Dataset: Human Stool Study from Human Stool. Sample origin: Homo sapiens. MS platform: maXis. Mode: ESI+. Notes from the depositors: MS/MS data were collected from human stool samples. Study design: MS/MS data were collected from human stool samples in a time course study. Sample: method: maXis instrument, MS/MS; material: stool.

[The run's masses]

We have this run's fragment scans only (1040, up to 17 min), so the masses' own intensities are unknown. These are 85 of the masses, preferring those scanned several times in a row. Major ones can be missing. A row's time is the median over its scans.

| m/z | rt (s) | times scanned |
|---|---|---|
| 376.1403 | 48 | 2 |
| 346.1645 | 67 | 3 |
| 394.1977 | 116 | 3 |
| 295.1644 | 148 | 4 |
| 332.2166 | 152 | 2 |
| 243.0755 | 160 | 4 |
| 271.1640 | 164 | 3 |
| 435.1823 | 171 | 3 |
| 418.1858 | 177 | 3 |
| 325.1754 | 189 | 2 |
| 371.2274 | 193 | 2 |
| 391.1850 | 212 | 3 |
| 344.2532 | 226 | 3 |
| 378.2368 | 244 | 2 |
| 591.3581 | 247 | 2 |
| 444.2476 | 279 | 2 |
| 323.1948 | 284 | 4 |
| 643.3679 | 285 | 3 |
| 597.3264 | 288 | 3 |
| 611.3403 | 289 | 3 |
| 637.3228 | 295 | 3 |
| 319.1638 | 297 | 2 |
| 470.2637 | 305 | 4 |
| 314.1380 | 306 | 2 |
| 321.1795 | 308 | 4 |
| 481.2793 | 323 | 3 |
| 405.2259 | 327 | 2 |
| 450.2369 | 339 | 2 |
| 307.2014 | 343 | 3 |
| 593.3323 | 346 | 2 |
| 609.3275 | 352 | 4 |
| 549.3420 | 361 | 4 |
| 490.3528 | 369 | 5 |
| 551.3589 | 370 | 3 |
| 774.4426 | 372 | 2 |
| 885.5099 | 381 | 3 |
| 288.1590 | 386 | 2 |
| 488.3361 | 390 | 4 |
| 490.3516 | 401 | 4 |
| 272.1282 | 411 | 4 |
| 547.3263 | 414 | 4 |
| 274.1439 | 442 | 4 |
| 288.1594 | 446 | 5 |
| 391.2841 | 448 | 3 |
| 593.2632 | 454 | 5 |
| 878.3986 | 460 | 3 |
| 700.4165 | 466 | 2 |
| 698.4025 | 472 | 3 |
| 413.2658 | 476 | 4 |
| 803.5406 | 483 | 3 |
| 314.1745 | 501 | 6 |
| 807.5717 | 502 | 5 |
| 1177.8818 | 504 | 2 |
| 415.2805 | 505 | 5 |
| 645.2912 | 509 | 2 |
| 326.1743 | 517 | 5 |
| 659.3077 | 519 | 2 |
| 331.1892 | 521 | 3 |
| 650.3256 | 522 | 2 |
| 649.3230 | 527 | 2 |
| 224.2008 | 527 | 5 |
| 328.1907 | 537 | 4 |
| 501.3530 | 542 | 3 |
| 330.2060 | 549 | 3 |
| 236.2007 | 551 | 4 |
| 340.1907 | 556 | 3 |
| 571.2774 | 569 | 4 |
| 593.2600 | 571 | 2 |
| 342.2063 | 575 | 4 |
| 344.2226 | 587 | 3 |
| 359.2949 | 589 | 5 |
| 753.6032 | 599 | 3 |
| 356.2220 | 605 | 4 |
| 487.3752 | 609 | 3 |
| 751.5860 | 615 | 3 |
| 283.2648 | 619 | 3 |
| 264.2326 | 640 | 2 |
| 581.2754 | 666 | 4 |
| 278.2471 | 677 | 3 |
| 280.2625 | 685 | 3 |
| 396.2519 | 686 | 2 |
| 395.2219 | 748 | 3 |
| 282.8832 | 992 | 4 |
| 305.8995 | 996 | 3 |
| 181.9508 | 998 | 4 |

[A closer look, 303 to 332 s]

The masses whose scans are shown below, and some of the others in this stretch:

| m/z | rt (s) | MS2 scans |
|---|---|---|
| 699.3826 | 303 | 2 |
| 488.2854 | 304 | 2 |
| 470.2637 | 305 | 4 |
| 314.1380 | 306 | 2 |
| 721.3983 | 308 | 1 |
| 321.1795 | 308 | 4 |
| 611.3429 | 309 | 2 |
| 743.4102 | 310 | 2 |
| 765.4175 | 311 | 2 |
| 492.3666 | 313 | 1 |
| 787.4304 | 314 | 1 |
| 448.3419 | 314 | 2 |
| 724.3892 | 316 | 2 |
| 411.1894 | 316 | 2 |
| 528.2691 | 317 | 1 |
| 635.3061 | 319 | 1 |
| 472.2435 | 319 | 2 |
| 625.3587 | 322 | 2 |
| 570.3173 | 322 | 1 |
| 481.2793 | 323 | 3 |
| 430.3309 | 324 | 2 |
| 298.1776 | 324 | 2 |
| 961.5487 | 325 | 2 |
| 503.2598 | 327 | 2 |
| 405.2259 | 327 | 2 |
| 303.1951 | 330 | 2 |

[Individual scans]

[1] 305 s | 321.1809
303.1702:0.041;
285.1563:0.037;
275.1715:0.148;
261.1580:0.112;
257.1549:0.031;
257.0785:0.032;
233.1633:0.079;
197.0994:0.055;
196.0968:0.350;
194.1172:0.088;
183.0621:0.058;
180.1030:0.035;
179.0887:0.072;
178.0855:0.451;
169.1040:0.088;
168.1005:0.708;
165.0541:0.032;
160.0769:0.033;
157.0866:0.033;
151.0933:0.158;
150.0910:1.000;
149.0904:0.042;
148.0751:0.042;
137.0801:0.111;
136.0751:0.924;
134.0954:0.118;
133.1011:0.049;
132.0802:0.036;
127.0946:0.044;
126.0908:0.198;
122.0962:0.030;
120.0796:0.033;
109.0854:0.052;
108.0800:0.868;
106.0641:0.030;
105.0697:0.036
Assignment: Ion C17H25N2O4+, likely [M+H]+ of C17H24N2O4; structure open.
Peak assignments:
m/z 303.1702 C17H23N2O3+ (H2O lost)
m/z 261.1580 C15H21N2O2+ (C2H4O2 lost)
m/z 233.1633 C14H21N2O+ (C3H4O3 lost)
m/z 196.0968 C10H14NO3+ (C7H11NO lost)
m/z 194.1172 C11H16NO2+ (C6H9NO2 lost)
m/z 178.0855 C10H12NO2+ (C7H13NO2 lost)
m/z 168.1005 C9H14NO2+ (C8H11NO2 lost)
m/z 150.0910 C9H12NO+ (C8H13NO3 lost)
m/z 148.0751 C9H10NO+ (C8H15NO3 lost)
m/z 136.0751 C8H10NO+ (C9H15NO3 lost)
m/z 134.0954 C9H12N+ (C8H13NO4 lost)
m/z 133.1011 C10H13+ (C7H12N2O4 lost)
m/z 126.0908 C7H12NO+ (C10H13NO3 lost)
m/z 108.0800 C7H10N+

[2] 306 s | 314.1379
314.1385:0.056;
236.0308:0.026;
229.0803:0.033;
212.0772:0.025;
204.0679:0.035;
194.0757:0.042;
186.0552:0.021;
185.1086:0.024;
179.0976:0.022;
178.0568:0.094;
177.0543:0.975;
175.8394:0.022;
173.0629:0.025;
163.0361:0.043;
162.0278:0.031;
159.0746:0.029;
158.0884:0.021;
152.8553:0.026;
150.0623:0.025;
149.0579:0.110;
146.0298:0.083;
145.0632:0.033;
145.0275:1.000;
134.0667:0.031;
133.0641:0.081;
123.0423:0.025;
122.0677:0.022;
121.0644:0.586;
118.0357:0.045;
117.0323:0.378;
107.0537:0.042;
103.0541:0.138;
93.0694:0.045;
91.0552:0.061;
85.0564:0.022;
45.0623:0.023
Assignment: Putatively feruloyltyramine (C18H19NO4, [M+H]+): COc1cc(C=CC(=O)NCCc2ccc(O)cc2)ccc1O.
Peak assignments:
m/z 314.1385 C18H20NO4+ precursor
m/z 177.0543 C10H9O3+ feruloyl acylium
m/z 145.0275 C9H5O2+ (C9H15NO2 lost)
m/z 121.0644 C8H9O+ from *CCc1ccc(O)cc1
m/z 117.0323 C8H5O+ (C10H15NO3 lost)
m/z 103.0541 C8H7+
m/z 93.0694 C7H9+
m/z 91.0552 C7H7+ benzyl/tropylium

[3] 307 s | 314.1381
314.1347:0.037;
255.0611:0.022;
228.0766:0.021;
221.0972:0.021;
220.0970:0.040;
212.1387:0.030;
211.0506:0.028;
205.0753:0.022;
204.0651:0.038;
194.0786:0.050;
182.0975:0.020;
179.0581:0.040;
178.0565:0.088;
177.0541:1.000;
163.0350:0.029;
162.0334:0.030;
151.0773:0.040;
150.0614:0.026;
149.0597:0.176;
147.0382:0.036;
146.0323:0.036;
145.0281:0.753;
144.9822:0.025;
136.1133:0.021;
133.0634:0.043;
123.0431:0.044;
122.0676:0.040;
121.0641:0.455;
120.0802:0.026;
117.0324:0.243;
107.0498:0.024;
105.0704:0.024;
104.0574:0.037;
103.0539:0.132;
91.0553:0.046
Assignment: Level 3: C18H19NO4 | [M+H]+ | feruloyltyramine or isomer | c1(O)ccc(C=CC(=O)NCCc2ccc(O)cc2)cc1OC.
Peak assignments:
m/z 314.1347 C18H20NO4+ precursor
m/z 177.0541 C10H9O3+ (C8H11NO lost)
m/z 149.0597 C9H9O2+ (C9H11NO2 lost)
m/z 145.0281 C9H5O2+ (C9H15NO2 lost)
m/z 121.0641 C8H9O+ (C10H11NO3 lost)
m/z 117.0324 C8H5O+ (C10H15NO3 lost)
m/z 103.0539 C8H7+

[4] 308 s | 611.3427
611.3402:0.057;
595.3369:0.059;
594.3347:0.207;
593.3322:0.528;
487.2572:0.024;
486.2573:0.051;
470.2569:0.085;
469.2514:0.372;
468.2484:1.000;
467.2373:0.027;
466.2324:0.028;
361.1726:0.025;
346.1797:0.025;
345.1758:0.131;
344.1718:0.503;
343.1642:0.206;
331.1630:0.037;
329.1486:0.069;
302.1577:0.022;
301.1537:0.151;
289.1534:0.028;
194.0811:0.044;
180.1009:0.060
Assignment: Ion C33H47N4O7+, likely [M+H]+ of C33H46N4O7; structure open.
Peak assignments:
m/z 611.3402 C33H47N4O7+ precursor
m/z 593.3322 C33H45N4O6+ (H2O lost)
m/z 486.2573 C26H36N3O6+ (C7H11NO lost)
m/z 468.2484 C26H34N3O5+ (C7H13NO2 lost)
m/z 343.1642 C19H23N2O4+
m/z 329.1486 C18H21N2O4+
m/z 301.1537 C17H21N2O3+
m/z 194.0811 C10H12NO3+
m/z 180.1009 C10H14NO2+
Ranked candidates for C33H46N4O7 [M+H]+:
CCC1C(C=C2NC(Cc3[nH]c(CC4NC(=O)C(C(C)O)=C4C)c(C)c3CCC(=O)O)=C(CCC(=O)O)C2C)NC(=O)C1C: 6%
CC=C1C(O)NC(Cc2[nH]c(C=c3[nH]c(=C(O)C4NC(=O)C(C)C4CC)c(C)c3CCC(=O)O)c(CCC(=O)O)c2C)C1C: 6%
something else: 88%

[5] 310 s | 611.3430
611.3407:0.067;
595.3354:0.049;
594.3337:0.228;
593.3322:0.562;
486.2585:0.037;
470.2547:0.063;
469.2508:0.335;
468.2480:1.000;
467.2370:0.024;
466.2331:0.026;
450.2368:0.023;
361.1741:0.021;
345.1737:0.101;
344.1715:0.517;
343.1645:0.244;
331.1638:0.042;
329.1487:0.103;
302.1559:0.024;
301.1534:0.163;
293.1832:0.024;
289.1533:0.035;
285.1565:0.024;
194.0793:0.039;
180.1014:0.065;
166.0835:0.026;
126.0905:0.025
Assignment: Ion C33H47N4O7+, likely [M+H]+ of C33H46N4O7; structure open. Class: Tetrapyrroles and derivatives.
Peak assignments:
m/z 611.3407 C33H47N4O7+ precursor
m/z 593.3322 C33H45N4O6+ (H2O lost)
m/z 468.2480 C26H34N3O5+ (C7H13NO2 lost)
m/z 344.1715 C16H26NO7+
m/z 343.1645 C19H23N2O4+
m/z 331.1638 C18H23N2O4+
m/z 329.1487 C18H21N2O4+
m/z 301.1534 C17H21N2O3+
m/z 180.1014 C10H14NO2+
Ranked candidates for C33H46N4O7 [M+H]+:
CCC1C(C=C2NC(Cc3[nH]c(CC4NC(=O)C(C(C)O)=C4C)c(C)c3CCC(=O)O)=C(CCC(=O)O)C2C)NC(=O)C1C: 6%
CC=C1C(O)NC(Cc2[nH]c(C=c3[nH]c(=C(O)C4NC(=O)C(C)C4CC)c(C)c3CCC(=O)O)c(CCC(=O)O)c2C)C1C: 6%
something else: 88%

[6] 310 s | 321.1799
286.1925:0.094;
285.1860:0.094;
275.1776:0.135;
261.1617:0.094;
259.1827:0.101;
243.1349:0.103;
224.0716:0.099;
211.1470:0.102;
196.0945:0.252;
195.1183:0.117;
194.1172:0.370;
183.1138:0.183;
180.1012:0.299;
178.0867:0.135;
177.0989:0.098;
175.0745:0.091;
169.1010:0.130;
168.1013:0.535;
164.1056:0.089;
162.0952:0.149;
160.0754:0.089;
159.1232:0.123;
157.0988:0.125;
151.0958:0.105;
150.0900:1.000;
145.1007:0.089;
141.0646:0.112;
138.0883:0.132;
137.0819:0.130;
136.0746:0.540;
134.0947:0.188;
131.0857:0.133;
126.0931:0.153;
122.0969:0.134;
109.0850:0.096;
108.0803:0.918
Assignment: Ion C17H25N2O4+, likely [M+H]+ of C17H24N2O4; structure open.
Peak assignments:
m/z 243.1349 C11H19N2O4+ (C6H6 lost)
m/z 211.1470 C16H19+ (CH6N2O4 lost)
m/z 194.1172 C11H16NO2+ (C6H9NO2 lost)
m/z 183.1138 C9H15N2O2+ (C8H10O2 lost)
m/z 180.1012 C10H14NO2+ (C7H11NO2 lost)
m/z 178.0867 C10H12NO2+ (C7H13NO2 lost)
m/z 175.0745 C11H11O2+ (C6H14N2O2 lost)
m/z 169.1010 C13H13+ (C4H12N2O4 lost)
m/z 168.1013 C9H14NO2+ (C8H11NO2 lost)
m/z 164.1056 C10H14NO+ (C7H11NO3 lost)
m/z 160.0754 C10H10NO+ (C7H15NO3 lost)
m/z 150.0900 C9H12NO+ (C8H13NO3 lost)
m/z 145.1007 C11H13+ (C6H12N2O4 lost)
m/z 141.0646 C6H9N2O2+ (C11H16O2 lost)
m/z 136.0746 C8H10NO+ (C9H15NO3 lost)
m/z 131.0857 C10H11+ (C7H14N2O4 lost)
m/z 122.0969 C8H12N+ (C9H13NO4 lost)
m/z 108.0803 C7H10N+

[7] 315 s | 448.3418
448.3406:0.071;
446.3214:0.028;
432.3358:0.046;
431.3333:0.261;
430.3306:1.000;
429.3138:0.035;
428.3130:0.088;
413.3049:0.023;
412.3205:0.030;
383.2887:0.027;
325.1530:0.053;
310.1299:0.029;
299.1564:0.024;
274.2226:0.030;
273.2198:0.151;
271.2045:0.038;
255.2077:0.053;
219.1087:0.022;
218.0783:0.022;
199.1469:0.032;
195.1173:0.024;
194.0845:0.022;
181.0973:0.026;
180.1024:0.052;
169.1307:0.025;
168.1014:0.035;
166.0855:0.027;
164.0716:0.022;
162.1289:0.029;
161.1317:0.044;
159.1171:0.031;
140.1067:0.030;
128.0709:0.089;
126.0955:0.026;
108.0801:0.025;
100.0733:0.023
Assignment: The ion is C27H46NO4+. Class: Steroids and steroid derivatives.
Peak assignments:
m/z 448.3406 C27H46NO4+ precursor
m/z 430.3306 C27H44NO3+ (H2O lost)
m/z 273.2198 C19H29O+ (C8H17NO3 lost)
m/z 180.1024 C10H14NO2+
m/z 161.1317 C12H17+
m/z 128.0709 C6H10NO2+

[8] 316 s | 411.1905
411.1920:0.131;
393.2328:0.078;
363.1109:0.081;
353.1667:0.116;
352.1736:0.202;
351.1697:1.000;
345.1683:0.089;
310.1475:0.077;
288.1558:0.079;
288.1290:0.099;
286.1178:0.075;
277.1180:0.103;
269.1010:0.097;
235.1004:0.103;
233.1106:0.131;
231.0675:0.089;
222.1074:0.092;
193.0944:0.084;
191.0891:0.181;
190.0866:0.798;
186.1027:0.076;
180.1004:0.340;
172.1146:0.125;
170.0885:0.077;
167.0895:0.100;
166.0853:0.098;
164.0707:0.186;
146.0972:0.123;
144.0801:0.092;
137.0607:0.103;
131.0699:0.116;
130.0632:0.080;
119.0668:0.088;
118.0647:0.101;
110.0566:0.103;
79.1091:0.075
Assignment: Ion C23H27N2O5+, likely [M+H]+ of C23H26N2O5; structure open.
Peak assignments:
m/z 411.1920 C23H27N2O5+ precursor
m/z 351.1697 C21H23N2O3+ (C2H4O2 lost)
m/z 345.1683 C20H25O5+ (C3H2N2 lost)
m/z 277.1180 C14H17N2O4+ (C9H10O lost)
m/z 235.1004 C16H13NO+•
m/z 190.0866 C11H12NO2+
m/z 180.1004 C10H14NO2+
m/z 166.0853 C9H12NO2+
m/z 164.0707 C9H10NO2+
m/z 146.0972 C10H12N+
m/z 144.0801 C10H10N+
m/z 131.0699 C6H11O3+
m/z 118.0647 C8H8N+
Ranked candidates for C23H26N2O5 [M+H]+:
COC(=O)C(CCc1ccccc1)NC1CCc2ccccc2N(CC(=O)O)C1=O (in silico): 17%
O=C(O)CN1C(=O)C(NC(CCc2ccccc2)C(=O)O)CCCc2ccccc21: 4%
something else: 79%

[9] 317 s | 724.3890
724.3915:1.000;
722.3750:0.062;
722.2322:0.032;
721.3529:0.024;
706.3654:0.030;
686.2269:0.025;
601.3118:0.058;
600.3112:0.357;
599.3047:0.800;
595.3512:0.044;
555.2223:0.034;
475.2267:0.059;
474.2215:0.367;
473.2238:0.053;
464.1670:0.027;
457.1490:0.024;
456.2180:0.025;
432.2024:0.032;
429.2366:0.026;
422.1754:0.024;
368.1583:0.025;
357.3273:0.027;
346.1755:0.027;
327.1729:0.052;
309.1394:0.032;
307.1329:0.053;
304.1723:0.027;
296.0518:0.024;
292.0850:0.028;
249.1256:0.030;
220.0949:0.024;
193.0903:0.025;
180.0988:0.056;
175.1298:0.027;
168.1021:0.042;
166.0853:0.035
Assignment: Ranked ion formulas (unconfirmed): C37H58NO13+, score 0.18. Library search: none.

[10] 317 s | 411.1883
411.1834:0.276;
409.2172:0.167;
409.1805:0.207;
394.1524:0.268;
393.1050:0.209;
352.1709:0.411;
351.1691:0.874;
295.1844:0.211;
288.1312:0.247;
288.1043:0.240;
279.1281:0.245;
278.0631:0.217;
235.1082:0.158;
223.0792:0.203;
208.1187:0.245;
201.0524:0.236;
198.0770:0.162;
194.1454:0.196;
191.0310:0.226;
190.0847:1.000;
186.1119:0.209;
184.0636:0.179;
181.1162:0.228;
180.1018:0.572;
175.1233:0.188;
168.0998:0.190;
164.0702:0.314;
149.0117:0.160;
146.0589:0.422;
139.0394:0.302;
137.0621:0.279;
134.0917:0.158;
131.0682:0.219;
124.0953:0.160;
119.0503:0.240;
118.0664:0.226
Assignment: The ion is C23H27N2O5+. A better scan would help confirm this.

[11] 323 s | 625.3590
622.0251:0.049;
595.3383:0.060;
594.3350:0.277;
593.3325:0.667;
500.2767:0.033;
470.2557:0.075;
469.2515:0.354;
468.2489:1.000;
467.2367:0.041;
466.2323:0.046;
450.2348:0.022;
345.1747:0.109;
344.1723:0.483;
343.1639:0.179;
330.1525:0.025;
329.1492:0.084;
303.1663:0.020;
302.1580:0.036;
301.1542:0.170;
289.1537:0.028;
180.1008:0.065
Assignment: Ion C34H49N4O7+, likely [M+H]+ of C34H48N4O7; structure open. Class: Tetrapyrroles and derivatives.
Peak assignments:
m/z 593.3325 C33H45N4O6+ (CH4O lost)
m/z 466.2323 C26H32N3O5+ (C8H17NO2 lost)
m/z 343.1639 C19H23N2O4+
m/z 329.1492 C18H21N2O4+
m/z 301.1542 C17H21N2O3+
m/z 180.1008 C10H14NO2+

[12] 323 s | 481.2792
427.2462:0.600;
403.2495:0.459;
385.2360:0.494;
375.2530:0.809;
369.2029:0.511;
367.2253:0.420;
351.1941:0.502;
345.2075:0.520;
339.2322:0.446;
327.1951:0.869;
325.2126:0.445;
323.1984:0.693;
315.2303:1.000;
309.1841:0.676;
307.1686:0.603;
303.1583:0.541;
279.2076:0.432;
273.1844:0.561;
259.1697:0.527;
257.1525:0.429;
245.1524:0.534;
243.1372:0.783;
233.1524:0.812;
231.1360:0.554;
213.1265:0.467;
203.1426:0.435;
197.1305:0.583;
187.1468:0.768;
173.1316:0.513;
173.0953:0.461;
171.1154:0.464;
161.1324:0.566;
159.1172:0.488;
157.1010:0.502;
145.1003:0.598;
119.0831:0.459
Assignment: Ion formula probably C26H41O8+.
Peak assignments:
m/z 427.2462 C26H35O5+ (3 H2O lost)
m/z 403.2495 C24H35O5+ (C2H6O3 lost)
m/z 385.2360 C24H33O4+
m/z 375.2530 C23H35O4+ (C3H6O4 lost)
m/z 369.2029 C23H29O4+
m/z 367.2253 C24H31O3+
m/z 351.1941 C23H27O3+
m/z 345.2075 C21H29O4+ (C5H12O4 lost)
m/z 339.2322 C23H31O2+
m/z 315.2303 C21H31O2+ (C5H10O6 lost)
m/z 303.1583 C18H23O4+ (C8H18O4 lost)
m/z 273.1844 C18H25O2+
m/z 259.1697 C17H23O2+
m/z 257.1525 C17H21O2+
m/z 245.1524 C16H21O2+
m/z 243.1372 C16H19O2+
m/z 233.1524 C15H21O2+
m/z 231.1360 C15H19O2+
m/z 213.1265 C15H17O+
m/z 203.1426 C14H19O+
m/z 187.1468 C14H19+
m/z 173.1316 C13H17+
m/z 173.0953 C12H13O+
m/z 171.1154 C13H15+
m/z 161.1324 C12H17+
m/z 159.1172 C12H15+
m/z 157.1010 C12H13+
m/z 145.1003 C11H13+

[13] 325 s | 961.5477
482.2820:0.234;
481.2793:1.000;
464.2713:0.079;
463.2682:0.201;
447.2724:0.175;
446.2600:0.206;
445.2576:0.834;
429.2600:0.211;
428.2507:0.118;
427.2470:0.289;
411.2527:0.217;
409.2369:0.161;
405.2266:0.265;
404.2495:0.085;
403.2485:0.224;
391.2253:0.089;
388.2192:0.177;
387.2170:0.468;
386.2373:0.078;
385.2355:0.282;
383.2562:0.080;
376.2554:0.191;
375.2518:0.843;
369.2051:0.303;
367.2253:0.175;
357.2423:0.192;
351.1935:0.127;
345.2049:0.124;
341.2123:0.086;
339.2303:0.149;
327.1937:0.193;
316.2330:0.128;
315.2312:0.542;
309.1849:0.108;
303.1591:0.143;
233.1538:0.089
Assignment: Ion formula probably C52H81O16+.
Peak assignments:
m/z 481.2793 C26H41O8+
m/z 463.2682 C26H39O7+
m/z 447.2724 C26H39O6+
m/z 445.2576 C26H37O6+
m/z 427.2470 C26H35O5+
m/z 411.2527 C26H35O4+
m/z 409.2369 C26H33O4+
m/z 405.2266 C23H33O6+
m/z 403.2485 C24H35O5+
m/z 391.2253 C26H31O3+
m/z 387.2170 C23H31O5+
m/z 385.2355 C24H33O4+
m/z 383.2562 C25H35O3+
m/z 375.2518 C23H35O4+
m/z 369.2051 C23H29O4+
m/z 367.2253 C24H31O3+
m/z 357.2423 C23H33O3+
m/z 351.1935 C23H27O3+
m/z 345.2049 C21H29O4+
m/z 341.2123 C22H29O3+
m/z 339.2303 C23H31O2+
m/z 327.1937 C21H27O3+
m/z 315.2312 C21H31O2+
m/z 309.1849 C21H25O2+
m/z 303.1591 C18H23O4+
m/z 233.1538 C15H21O2+

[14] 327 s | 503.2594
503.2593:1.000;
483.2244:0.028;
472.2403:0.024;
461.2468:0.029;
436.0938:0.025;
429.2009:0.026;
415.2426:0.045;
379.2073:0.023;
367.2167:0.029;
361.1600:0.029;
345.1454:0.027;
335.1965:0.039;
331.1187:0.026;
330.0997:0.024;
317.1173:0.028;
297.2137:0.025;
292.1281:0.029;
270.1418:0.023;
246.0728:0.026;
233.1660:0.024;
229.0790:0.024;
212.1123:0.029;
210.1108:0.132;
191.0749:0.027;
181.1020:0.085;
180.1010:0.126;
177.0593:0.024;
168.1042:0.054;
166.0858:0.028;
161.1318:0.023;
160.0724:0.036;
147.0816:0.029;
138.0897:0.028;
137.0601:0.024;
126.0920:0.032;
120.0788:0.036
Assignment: Mass differences fit C2H2O to 461.2468. By mass alone: 161.1318 C12H17+, 126.0920 C7H12NO+. No confident formula. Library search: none.

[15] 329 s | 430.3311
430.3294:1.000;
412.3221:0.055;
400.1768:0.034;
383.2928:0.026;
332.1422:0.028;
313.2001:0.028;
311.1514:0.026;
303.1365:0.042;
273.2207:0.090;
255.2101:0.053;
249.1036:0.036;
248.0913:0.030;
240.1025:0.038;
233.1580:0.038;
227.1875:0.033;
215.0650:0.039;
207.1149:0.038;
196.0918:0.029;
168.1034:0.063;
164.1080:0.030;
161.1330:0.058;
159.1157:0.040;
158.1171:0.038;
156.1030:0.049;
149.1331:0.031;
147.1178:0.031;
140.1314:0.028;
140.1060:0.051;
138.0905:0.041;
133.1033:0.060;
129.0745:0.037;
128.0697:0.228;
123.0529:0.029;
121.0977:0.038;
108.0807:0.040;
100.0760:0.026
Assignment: The ion is C27H44NO3+.
Peak assignments:
m/z 430.3294 C27H44NO3+ precursor
m/z 412.3221 C27H42NO2+ (H2O lost)
m/z 383.2928 C26H39O2+ (CH5NO lost)
m/z 273.2207 C19H29O+ (C8H15NO2 lost)
m/z 255.2101 C19H27+ (C8H17NO3 lost)
m/z 207.1149 C16H15+
m/z 161.1330 C12H17+
m/z 159.1157 C12H15+
m/z 158.1171 C8H16NO2+
m/z 149.1331 C11H17+
m/z 147.1178 C11H15+
m/z 140.1060 C8H14NO+
m/z 138.0905 C8H12NO+
m/z 128.0697 C6H10NO2+
m/z 108.0807 C7H10N+
m/z 100.0760 C5H10NO+

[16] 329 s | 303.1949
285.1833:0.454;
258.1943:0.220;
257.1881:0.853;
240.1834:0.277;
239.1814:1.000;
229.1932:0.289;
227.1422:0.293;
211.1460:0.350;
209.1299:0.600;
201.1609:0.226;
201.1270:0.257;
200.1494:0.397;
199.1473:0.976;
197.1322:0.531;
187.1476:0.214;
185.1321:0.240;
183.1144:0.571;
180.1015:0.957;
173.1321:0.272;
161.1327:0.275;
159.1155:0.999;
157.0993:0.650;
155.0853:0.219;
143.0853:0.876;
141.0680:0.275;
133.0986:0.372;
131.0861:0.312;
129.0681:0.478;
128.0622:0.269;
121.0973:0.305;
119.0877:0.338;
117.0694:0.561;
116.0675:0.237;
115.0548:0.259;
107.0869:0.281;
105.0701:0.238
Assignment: Mass differences fit H2O to 285.1833, CH2O2 to 257.1881, C2H2O3 to 229.1932. By mass alone: 173.1321 C13H17+, 161.1327 C12H17+, 155.0853 C12H11+, 143.0853 C11H11+, 131.0861 C10H11+, 117.0694 C9H9+, 115.0548 C9H7+, 105.0701 C8H9+. No confident formula. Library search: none.

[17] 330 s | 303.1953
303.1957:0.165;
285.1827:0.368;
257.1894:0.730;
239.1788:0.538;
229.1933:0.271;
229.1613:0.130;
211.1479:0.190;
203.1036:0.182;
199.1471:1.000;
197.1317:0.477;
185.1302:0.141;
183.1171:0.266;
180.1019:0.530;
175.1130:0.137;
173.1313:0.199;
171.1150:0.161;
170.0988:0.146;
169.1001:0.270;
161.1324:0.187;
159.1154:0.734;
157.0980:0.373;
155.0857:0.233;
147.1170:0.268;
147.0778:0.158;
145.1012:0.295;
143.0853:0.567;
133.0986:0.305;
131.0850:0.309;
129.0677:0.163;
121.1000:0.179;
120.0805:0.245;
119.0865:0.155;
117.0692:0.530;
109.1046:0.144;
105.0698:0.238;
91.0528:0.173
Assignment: Precursor ion composition C19H27O3+; no structure assigned.
Peak assignments:
m/z 303.1957 C19H27O3+ precursor
m/z 285.1827 C19H25O2+ (H2O lost)
m/z 257.1894 C18H25O+ (CH2O2 lost)
m/z 239.1788 C18H23+ (CH2O2 + H2O lost)
m/z 229.1933 C17H25+ (C2H2O3 lost)
m/z 211.1479 C16H19+ (C3H8O3 lost)
m/z 199.1471 C15H19+ (C4H8O3 lost)
m/z 197.1317 C15H17+ (C4H10O3 lost)
m/z 183.1171 C14H15+ (C5H12O3 lost)
m/z 173.1313 C13H17+ (C6H10O3 lost)
m/z 169.1001 C13H13+ (C6H14O3 lost)
m/z 161.1324 C12H17+ (C7H10O3 lost)
m/z 159.1154 C12H15+ (C7H12O3 lost)
m/z 155.0857 C12H11+ (C7H16O3 lost)
m/z 147.1170 C11H15+ (C8H12O3 lost)
m/z 145.1012 C11H13+ (C8H14O3 lost)
m/z 143.0853 C11H11+ (C8H16O3 lost)
m/z 131.0850 C10H11+ (C9H16O3 lost)
m/z 121.1000 C9H13+ (C10H14O3 lost)
m/z 117.0692 C9H9+ (C10H18O3 lost)
m/z 105.0698 C8H9+ (C11H18O3 lost)

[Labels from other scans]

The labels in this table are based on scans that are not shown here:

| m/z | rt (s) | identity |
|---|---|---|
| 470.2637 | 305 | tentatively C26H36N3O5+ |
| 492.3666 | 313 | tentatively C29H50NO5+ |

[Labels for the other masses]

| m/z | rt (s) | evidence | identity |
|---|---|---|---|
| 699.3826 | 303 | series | likely an ethoxylated polymer, in a series with steps of C2H4O |
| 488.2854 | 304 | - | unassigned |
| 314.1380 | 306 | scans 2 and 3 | putatively feruloyltyramine, C18H19NO4 [M+H]+ |
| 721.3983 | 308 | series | likely an ethoxylated polymer, in a series with steps of C2H4O |
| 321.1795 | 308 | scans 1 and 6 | probably C17H24N2O4 [M+H]+ |
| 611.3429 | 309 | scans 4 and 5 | probably C33H46N4O7 [M+H]+ |
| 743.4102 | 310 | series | likely an ethoxylated polymer, in a series with steps of C2H4O |
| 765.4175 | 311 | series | likely an ethoxylated polymer, in a series with steps of C2H4O |
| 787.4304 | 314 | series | likely an ethoxylated polymer, in a series with steps of C2H4O |
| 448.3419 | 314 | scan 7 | C27H46NO4+ |
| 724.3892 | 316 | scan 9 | unassigned |
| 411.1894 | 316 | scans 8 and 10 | probably C23H26N2O5 [M+H]+ |
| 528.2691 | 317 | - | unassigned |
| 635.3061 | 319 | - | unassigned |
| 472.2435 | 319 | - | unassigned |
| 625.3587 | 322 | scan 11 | probably C34H48N4O7 [M+H]+ |
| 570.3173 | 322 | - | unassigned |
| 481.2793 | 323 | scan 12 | tentatively C26H41O8+ |
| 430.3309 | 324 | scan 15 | C27H44NO3+ |
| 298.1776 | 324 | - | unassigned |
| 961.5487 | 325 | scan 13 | tentatively C52H81O16+ |
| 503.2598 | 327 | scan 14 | unassigned |
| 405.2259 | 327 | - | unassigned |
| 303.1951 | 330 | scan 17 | C19H27O3+ |